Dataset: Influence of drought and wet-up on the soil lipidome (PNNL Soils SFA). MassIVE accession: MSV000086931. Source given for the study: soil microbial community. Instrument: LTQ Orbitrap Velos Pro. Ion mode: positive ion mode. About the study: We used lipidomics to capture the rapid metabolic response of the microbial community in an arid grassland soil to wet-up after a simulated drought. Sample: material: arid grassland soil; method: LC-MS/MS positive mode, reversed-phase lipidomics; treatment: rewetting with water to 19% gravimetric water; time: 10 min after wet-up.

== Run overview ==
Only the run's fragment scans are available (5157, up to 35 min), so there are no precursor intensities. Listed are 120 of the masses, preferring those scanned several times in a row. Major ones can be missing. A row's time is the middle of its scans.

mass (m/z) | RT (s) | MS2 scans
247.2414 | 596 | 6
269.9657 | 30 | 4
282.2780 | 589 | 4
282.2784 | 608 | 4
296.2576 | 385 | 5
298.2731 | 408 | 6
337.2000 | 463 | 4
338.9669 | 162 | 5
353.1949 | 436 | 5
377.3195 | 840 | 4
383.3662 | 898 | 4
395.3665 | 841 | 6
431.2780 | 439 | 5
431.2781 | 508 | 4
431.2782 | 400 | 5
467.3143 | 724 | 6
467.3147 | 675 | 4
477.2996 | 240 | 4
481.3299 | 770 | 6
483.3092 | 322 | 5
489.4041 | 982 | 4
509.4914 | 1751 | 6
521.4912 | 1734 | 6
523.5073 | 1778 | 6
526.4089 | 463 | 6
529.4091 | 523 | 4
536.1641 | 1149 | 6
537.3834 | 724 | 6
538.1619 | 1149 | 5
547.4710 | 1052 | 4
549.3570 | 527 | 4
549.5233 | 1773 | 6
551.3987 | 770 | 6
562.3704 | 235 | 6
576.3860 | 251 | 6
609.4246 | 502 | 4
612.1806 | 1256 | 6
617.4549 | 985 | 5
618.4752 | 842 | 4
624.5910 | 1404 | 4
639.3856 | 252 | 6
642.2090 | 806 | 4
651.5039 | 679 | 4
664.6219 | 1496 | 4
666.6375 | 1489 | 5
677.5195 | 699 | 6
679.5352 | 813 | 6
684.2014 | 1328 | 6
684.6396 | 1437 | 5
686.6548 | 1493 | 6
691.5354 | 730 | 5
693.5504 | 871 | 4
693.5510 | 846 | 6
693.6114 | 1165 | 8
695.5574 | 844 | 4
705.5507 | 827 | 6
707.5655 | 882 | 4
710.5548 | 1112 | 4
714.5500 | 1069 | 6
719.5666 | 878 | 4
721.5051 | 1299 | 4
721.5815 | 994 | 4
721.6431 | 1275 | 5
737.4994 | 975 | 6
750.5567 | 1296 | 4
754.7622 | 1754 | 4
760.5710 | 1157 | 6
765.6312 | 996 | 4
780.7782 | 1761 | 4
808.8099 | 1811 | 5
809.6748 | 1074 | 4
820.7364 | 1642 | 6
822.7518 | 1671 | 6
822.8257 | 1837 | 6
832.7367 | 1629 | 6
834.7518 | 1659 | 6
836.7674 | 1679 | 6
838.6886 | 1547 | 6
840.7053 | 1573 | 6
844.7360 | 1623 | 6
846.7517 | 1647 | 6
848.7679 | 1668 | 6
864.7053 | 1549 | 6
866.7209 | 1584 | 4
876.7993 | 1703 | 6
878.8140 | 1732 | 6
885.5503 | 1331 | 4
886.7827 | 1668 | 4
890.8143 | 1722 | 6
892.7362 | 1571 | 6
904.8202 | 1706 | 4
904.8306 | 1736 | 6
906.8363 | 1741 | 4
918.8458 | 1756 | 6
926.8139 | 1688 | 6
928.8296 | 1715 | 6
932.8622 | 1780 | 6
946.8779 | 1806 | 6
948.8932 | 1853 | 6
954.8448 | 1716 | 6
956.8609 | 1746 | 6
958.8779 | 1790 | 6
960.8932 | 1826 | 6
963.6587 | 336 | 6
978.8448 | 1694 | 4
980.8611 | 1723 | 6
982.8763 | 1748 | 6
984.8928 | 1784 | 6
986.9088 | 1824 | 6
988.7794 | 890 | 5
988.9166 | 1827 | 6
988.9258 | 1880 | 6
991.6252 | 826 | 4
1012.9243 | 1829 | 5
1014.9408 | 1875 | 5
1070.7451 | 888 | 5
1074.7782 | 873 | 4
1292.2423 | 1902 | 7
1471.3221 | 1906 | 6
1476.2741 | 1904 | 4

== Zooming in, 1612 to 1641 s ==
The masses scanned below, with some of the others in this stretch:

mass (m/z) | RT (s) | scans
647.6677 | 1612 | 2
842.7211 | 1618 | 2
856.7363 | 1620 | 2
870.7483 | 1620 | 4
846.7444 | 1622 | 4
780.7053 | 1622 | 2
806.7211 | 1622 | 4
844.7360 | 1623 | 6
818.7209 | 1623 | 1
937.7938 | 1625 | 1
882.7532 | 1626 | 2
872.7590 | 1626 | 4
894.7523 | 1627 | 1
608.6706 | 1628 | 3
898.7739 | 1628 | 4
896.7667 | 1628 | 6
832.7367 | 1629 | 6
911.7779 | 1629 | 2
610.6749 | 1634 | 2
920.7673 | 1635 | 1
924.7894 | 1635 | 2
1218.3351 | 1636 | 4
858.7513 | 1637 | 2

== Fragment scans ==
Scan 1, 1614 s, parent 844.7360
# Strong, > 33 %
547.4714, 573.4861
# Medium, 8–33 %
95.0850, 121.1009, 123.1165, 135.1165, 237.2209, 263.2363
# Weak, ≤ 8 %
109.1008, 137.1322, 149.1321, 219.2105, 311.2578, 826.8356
Lipid: TG 50:4 (C53H94O6, [M+NH4]+).
Peaks: 573.4861 = C37H65O4+ | 547.4714 = C35H63O4+ | 311.2578 = C19H35O3+ | 263.2363 = C18H31O+ | 237.2209 = C16H29O+ | 219.2105 = C16H27+ | 149.1321 = C11H17+ | 137.1322 = C10H17+ | 135.1165 = C10H15+ | 123.1165 = C9H15+ | 121.1009 = C9H13+ | 109.1008 = C8H13+ | 95.0850 = C7H11+

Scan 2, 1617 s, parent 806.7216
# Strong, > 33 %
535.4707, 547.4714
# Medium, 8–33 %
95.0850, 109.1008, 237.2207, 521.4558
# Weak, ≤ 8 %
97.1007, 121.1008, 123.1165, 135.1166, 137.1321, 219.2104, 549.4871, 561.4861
Lipid: TG 47:2 (C50H92O6, [M+NH4]+).
Peaks: 561.4861 = C36H65O4+ | 549.4871 = C35H65O4+ | 547.4714 = C35H63O4+ | 535.4707 = C34H63O4+ | 521.4558 = C33H61O4+ | 237.2207 = C16H29O+ | 219.2104 = C16H27+ | 137.1321 = C10H17+ | 135.1166 = C10H15+ | 123.1165 = C9H15+ | 121.1008 = C9H13+ | 109.1008 = C8H13+ | 97.1007 = C7H13+ | 95.0850 = C7H11+

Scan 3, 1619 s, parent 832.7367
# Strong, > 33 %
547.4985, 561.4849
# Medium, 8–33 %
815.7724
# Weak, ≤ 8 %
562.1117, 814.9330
Ion C52H98NO6+, likely [M+NH4]+ of C52H94O6; structure open. Likely class: Glycerolipids. A better scan would help confirm this.
Peaks: 561.4849 = C36H65O4+

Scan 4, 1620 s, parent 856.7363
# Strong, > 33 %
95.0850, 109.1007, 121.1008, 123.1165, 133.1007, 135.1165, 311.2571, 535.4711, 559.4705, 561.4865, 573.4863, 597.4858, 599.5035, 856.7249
triacylglycerol; TG 51:5; C54H94O6; [M+NH4]+.
Peaks: 599.5035 = C39H67O4+ | 597.4858 = C39H65O4+ | 573.4863 = C37H65O4+ | 561.4865 = C36H65O4+ | 559.4705 = C36H63O4+ | 535.4711 = C34H63O4+ | 311.2571 = C19H35O3+ | 135.1165 = C10H15+ | 133.1007 = C10H13+ | 123.1165 = C9H15+ | 121.1008 = C9H13+ | 109.1007 = C8H13+ | 95.0850 = C7H11+

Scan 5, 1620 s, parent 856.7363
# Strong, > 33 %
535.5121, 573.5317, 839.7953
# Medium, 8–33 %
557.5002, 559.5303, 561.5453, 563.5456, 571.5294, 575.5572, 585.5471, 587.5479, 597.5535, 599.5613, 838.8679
Ion formula probably C54H98NO6+.
Peaks: 599.5613 = C37H75O5+ | 585.5471 = C39H71NO2+• | 571.5294 = C35H71O5+ | 559.5303 = C34H71O5+ | 535.5121 = C38H65N+•

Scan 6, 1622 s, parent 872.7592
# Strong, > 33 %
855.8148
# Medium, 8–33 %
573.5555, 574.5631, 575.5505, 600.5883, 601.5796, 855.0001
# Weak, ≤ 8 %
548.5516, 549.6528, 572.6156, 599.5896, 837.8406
Ion formula probably C55H100NO6+. The selected precursor is its M+2 isotope peak.

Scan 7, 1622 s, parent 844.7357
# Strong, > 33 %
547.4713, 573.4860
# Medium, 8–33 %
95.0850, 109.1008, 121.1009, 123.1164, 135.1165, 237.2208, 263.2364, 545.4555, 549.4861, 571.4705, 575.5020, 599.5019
Lipid: TG 50:4 (C53H94O6, [M+NH4]+).
Peaks: 599.5019 = C39H67O4+ | 575.5020 = C37H67O4+ | 573.4860 = C37H65O4+ | 571.4705 = C37H63O4+ | 549.4861 = C35H65O4+ | 547.4713 = C35H63O4+ | 545.4555 = C35H61O4+ | 263.2364 = C18H31O+ | 237.2208 = C16H29O+ | 135.1165 = C10H15+ | 123.1164 = C9H15+ | 121.1009 = C9H13+ | 109.1008 = C8H13+ | 95.0850 = C7H11+

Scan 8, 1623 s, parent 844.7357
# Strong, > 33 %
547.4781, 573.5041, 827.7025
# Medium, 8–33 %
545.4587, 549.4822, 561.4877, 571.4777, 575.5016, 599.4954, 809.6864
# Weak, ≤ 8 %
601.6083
Composition C53H98NO6+; not identified further.

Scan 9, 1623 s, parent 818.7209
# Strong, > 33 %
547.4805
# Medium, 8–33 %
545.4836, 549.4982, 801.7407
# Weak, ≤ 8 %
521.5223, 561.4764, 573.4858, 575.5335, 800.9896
Composition C51H96NO6+; not identified further.
Peaks: 573.4858 = C37H65O4+

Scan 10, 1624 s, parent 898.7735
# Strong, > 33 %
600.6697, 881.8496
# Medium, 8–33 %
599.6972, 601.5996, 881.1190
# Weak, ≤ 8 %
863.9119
Composition C57H102NO6+; not identified further. The selected precursor is its M+2 isotope peak.

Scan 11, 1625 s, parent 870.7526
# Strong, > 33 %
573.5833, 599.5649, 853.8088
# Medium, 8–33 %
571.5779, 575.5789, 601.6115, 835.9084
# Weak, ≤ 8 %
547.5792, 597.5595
Ion formula probably C55H100NO6+.

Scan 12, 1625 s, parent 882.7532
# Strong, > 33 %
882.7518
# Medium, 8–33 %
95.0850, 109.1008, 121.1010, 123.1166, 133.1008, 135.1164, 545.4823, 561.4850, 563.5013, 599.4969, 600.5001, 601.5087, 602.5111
Composition C56H100NO6+; not identified further. Likely class: Glycerolipids.
Peaks: 882.7518 = C56H100NO6+ (precursor) | 602.5111 = C38H68NO4+ | 600.5001 = C38H66NO4+ | 563.5013 = C36H67O4+ | 561.4850 = C36H65O4+ | 135.1164 = C10H15+ | 133.1008 = C10H13+ | 123.1166 = C9H15+ | 121.1010 = C9H13+ | 109.1008 = C8H13+ | 95.0850 = C7H11+

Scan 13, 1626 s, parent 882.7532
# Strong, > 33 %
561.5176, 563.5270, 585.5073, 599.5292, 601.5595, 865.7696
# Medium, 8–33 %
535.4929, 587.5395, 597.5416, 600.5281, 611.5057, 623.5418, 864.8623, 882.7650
Ion formula probably C56H100NO6+.

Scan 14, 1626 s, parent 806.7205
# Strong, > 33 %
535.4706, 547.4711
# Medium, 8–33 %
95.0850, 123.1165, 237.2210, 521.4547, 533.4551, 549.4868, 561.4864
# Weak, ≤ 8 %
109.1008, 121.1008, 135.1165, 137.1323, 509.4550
Level 3: TG 47:2 | C50H92O6 | [M+NH4]+.
Peaks: 561.4864 = C36H65O4+ | 549.4868 = C35H65O4+ | 547.4711 = C35H63O4+ | 535.4706 = C34H63O4+ | 533.4551 = C34H61O4+ | 521.4547 = C33H61O4+ | 509.4550 = C32H61O4+ | 237.2210 = C16H29O+ | 137.1323 = C10H17+ | 135.1165 = C10H15+ | 123.1165 = C9H15+ | 121.1008 = C9H13+ | 109.1008 = C8H13+ | 95.0850 = C7H11+

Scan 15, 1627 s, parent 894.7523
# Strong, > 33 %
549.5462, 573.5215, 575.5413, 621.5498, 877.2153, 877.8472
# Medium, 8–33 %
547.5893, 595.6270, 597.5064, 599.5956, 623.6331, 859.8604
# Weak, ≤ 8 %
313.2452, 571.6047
Composition C57H100NO6+; not identified further.
Peaks: 623.6331 = C41H83O3+ | 599.5956 = C38H79O4+ | 597.5064 = C36H69O6+ | 573.5215 = C38H69O3+

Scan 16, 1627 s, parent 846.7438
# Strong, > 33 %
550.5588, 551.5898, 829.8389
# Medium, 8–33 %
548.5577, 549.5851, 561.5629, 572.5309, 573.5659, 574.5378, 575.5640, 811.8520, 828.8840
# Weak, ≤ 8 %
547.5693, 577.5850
Ion formula probably C53H98NO6+. The selected precursor is its M+2 isotope peak.

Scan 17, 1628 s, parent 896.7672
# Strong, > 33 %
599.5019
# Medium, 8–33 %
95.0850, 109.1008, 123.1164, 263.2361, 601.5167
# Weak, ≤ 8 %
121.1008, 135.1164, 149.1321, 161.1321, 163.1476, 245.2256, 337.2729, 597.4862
triacylglycerol; TG 54:6; C57H98O6; [M+NH4]+.
Peaks: 601.5167 = C39H69O4+ | 599.5019 = C39H67O4+ | 597.4862 = C39H65O4+ | 337.2729 = C21H37O3+ | 263.2361 = C18H31O+ | 245.2256 = C18H29+ | 163.1476 = C12H19+ | 161.1321 = C12H17+ | 149.1321 = C11H17+ | 135.1164 = C10H15+ | 123.1164 = C9H15+ | 121.1008 = C9H13+ | 109.1008 = C8H13+ | 95.0850 = C7H11+

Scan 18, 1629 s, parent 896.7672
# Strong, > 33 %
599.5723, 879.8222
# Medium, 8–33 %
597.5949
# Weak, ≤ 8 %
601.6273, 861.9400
Ion formula probably C57H102NO6+. A better scan would help confirm this. Much of the strong signal is not assigned to this ion.

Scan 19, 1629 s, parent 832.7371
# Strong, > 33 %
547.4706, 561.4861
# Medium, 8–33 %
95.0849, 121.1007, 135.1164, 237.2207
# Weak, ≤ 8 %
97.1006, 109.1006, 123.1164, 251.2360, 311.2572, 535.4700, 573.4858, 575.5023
triacylglycerol; TG 49:3; C52H94O6; [M+NH4]+.
Peaks: 575.5023 = C37H67O4+ | 573.4858 = C37H65O4+ | 561.4861 = C36H65O4+ | 547.4706 = C35H63O4+ | 535.4700 = C34H63O4+ | 311.2572 = C19H35O3+ | 251.2360 = C17H31O+ | 237.2207 = C16H29O+ | 135.1164 = C10H15+ | 123.1164 = C9H15+ | 121.1007 = C9H13+ | 109.1006 = C8H13+ | 97.1006 = C7H13+ | 95.0849 = C7H11+

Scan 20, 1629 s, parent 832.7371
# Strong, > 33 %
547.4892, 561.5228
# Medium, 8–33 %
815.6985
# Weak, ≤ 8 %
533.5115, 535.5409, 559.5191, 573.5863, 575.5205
Ion formula probably C52H98NO6+.
Peaks: 575.5205 = C34H71O6+ | 561.5228 = C37H69O3+ | 547.4892 = C32H67O6+ | 535.5409 = C36H71O2+

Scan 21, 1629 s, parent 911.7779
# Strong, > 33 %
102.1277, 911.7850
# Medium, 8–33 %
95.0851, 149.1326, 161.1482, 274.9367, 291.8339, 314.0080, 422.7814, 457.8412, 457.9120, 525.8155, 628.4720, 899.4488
Ion formula probably C57H103N2O6+. This ion alone may not settle the call.

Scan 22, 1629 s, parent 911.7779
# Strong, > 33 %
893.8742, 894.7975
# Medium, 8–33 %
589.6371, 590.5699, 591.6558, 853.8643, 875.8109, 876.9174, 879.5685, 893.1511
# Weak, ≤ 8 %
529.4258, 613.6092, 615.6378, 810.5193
Ion formula probably C57H103N2O6+. This ion alone may not settle the call.

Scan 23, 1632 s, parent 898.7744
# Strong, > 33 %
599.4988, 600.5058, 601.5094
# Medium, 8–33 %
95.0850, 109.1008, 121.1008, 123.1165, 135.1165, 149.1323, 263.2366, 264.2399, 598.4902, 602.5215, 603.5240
Composition C57H102NO6+; not identified further. The selected precursor is its M+2 isotope peak.

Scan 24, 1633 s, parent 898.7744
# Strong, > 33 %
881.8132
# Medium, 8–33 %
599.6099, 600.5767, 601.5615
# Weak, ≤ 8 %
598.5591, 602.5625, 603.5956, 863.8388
Ion formula probably C57H102NO6+. The selected precursor is its M+2 isotope peak.

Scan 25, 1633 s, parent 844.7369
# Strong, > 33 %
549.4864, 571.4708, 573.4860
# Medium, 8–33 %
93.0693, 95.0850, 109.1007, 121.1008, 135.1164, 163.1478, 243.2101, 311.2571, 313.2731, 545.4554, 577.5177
Lipid: TG 50:4 (C53H94O6, [M+NH4]+).
Peaks: 577.5177 = C37H69O4+ | 573.4860 = C37H65O4+ | 571.4708 = C37H63O4+ | 549.4864 = C35H65O4+ | 545.4554 = C35H61O4+ | 313.2731 = C19H37O3+ | 311.2571 = C19H35O3+ | 243.2101 = C18H27+ | 163.1478 = C12H19+ | 135.1164 = C10H15+ | 121.1008 = C9H13+ | 109.1007 = C8H13+ | 95.0850 = C7H11+ | 93.0693 = C7H9+

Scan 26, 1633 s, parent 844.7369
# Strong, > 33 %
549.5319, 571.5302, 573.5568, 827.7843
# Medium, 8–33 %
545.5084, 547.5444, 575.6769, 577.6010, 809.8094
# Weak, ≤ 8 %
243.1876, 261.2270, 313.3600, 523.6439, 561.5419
Ion formula probably C53H98NO6+.

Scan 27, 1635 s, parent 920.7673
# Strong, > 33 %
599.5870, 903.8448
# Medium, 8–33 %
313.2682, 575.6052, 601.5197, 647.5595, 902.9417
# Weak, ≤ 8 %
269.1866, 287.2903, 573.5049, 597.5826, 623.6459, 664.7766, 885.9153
Ion formula probably C59H102NO6+.

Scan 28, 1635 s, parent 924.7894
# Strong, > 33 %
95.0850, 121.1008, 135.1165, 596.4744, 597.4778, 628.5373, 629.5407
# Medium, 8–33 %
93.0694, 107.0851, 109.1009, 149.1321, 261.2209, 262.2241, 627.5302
Composition C59H104NO6+; not identified further. The selected precursor is its M+2 isotope peak.

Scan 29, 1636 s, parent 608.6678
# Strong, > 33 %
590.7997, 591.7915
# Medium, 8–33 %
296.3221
Likely inorganic or metal-containing ion. A better scan would help confirm this.

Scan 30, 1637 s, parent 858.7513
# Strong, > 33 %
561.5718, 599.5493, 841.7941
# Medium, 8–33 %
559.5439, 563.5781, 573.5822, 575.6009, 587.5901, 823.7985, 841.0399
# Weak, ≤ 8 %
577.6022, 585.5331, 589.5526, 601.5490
Ion formula probably C54H100NO6+.

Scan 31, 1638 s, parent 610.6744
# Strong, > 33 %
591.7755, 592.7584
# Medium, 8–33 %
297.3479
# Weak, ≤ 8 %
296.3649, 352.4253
Likely inorganic or metal-containing ion.

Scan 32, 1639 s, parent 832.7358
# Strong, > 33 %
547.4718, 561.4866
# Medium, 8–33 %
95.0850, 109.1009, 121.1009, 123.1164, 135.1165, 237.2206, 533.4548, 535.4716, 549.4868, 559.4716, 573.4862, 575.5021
[M+NH4]+ of TG 49:3, C52H94O6 (rule-based lipid annotation). Only the total of carbons and double bonds is known.
Peaks: 575.5021 = C37H67O4+ | 573.4862 = C37H65O4+ | 561.4866 = C36H65O4+ | 559.4716 = C36H63O4+ | 549.4868 = C35H65O4+ | 547.4718 = C35H63O4+ | 535.4716 = C34H63O4+ | 533.4548 = C34H61O4+ | 237.2206 = C16H29O+ | 135.1165 = C10H15+ | 123.1164 = C9H15+ | 121.1009 = C9H13+ | 109.1009 = C8H13+ | 95.0850 = C7H11+

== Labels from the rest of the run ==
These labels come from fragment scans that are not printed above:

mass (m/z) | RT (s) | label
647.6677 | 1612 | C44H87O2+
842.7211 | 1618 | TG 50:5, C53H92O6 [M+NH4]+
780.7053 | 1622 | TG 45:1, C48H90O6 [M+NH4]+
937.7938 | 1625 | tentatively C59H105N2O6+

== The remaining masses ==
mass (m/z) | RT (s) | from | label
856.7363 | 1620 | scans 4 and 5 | TG 51:5, C54H94O6 [M+NH4]+
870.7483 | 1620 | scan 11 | tentatively C55H100NO6+
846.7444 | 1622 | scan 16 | perhaps an isotope peak of C53H98NO6+
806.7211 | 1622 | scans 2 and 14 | TG 47:2, C50H92O6 [M+NH4]+
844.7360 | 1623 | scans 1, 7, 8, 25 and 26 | TG 50:4, C53H94O6 [M+NH4]+
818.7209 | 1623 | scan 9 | C51H96NO6+
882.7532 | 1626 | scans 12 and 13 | C56H100NO6+
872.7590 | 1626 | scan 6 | perhaps an isotope peak of C55H100NO6+
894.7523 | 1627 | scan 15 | C57H100NO6+
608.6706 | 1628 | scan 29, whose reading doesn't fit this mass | unassigned
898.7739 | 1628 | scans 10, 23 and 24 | perhaps an isotope peak of C57H102NO6+
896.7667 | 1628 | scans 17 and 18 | TG 54:6, C57H98O6 [M+NH4]+
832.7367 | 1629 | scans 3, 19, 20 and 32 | TG 49:3, C52H94O6 [M+NH4]+
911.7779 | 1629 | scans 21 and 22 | tentatively C57H103N2O6+
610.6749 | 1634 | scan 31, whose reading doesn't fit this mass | unassigned
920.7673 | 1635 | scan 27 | tentatively C59H102NO6+
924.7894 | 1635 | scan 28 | perhaps an isotope peak of C59H104NO6+
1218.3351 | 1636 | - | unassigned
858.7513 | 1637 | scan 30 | tentatively C54H100NO6+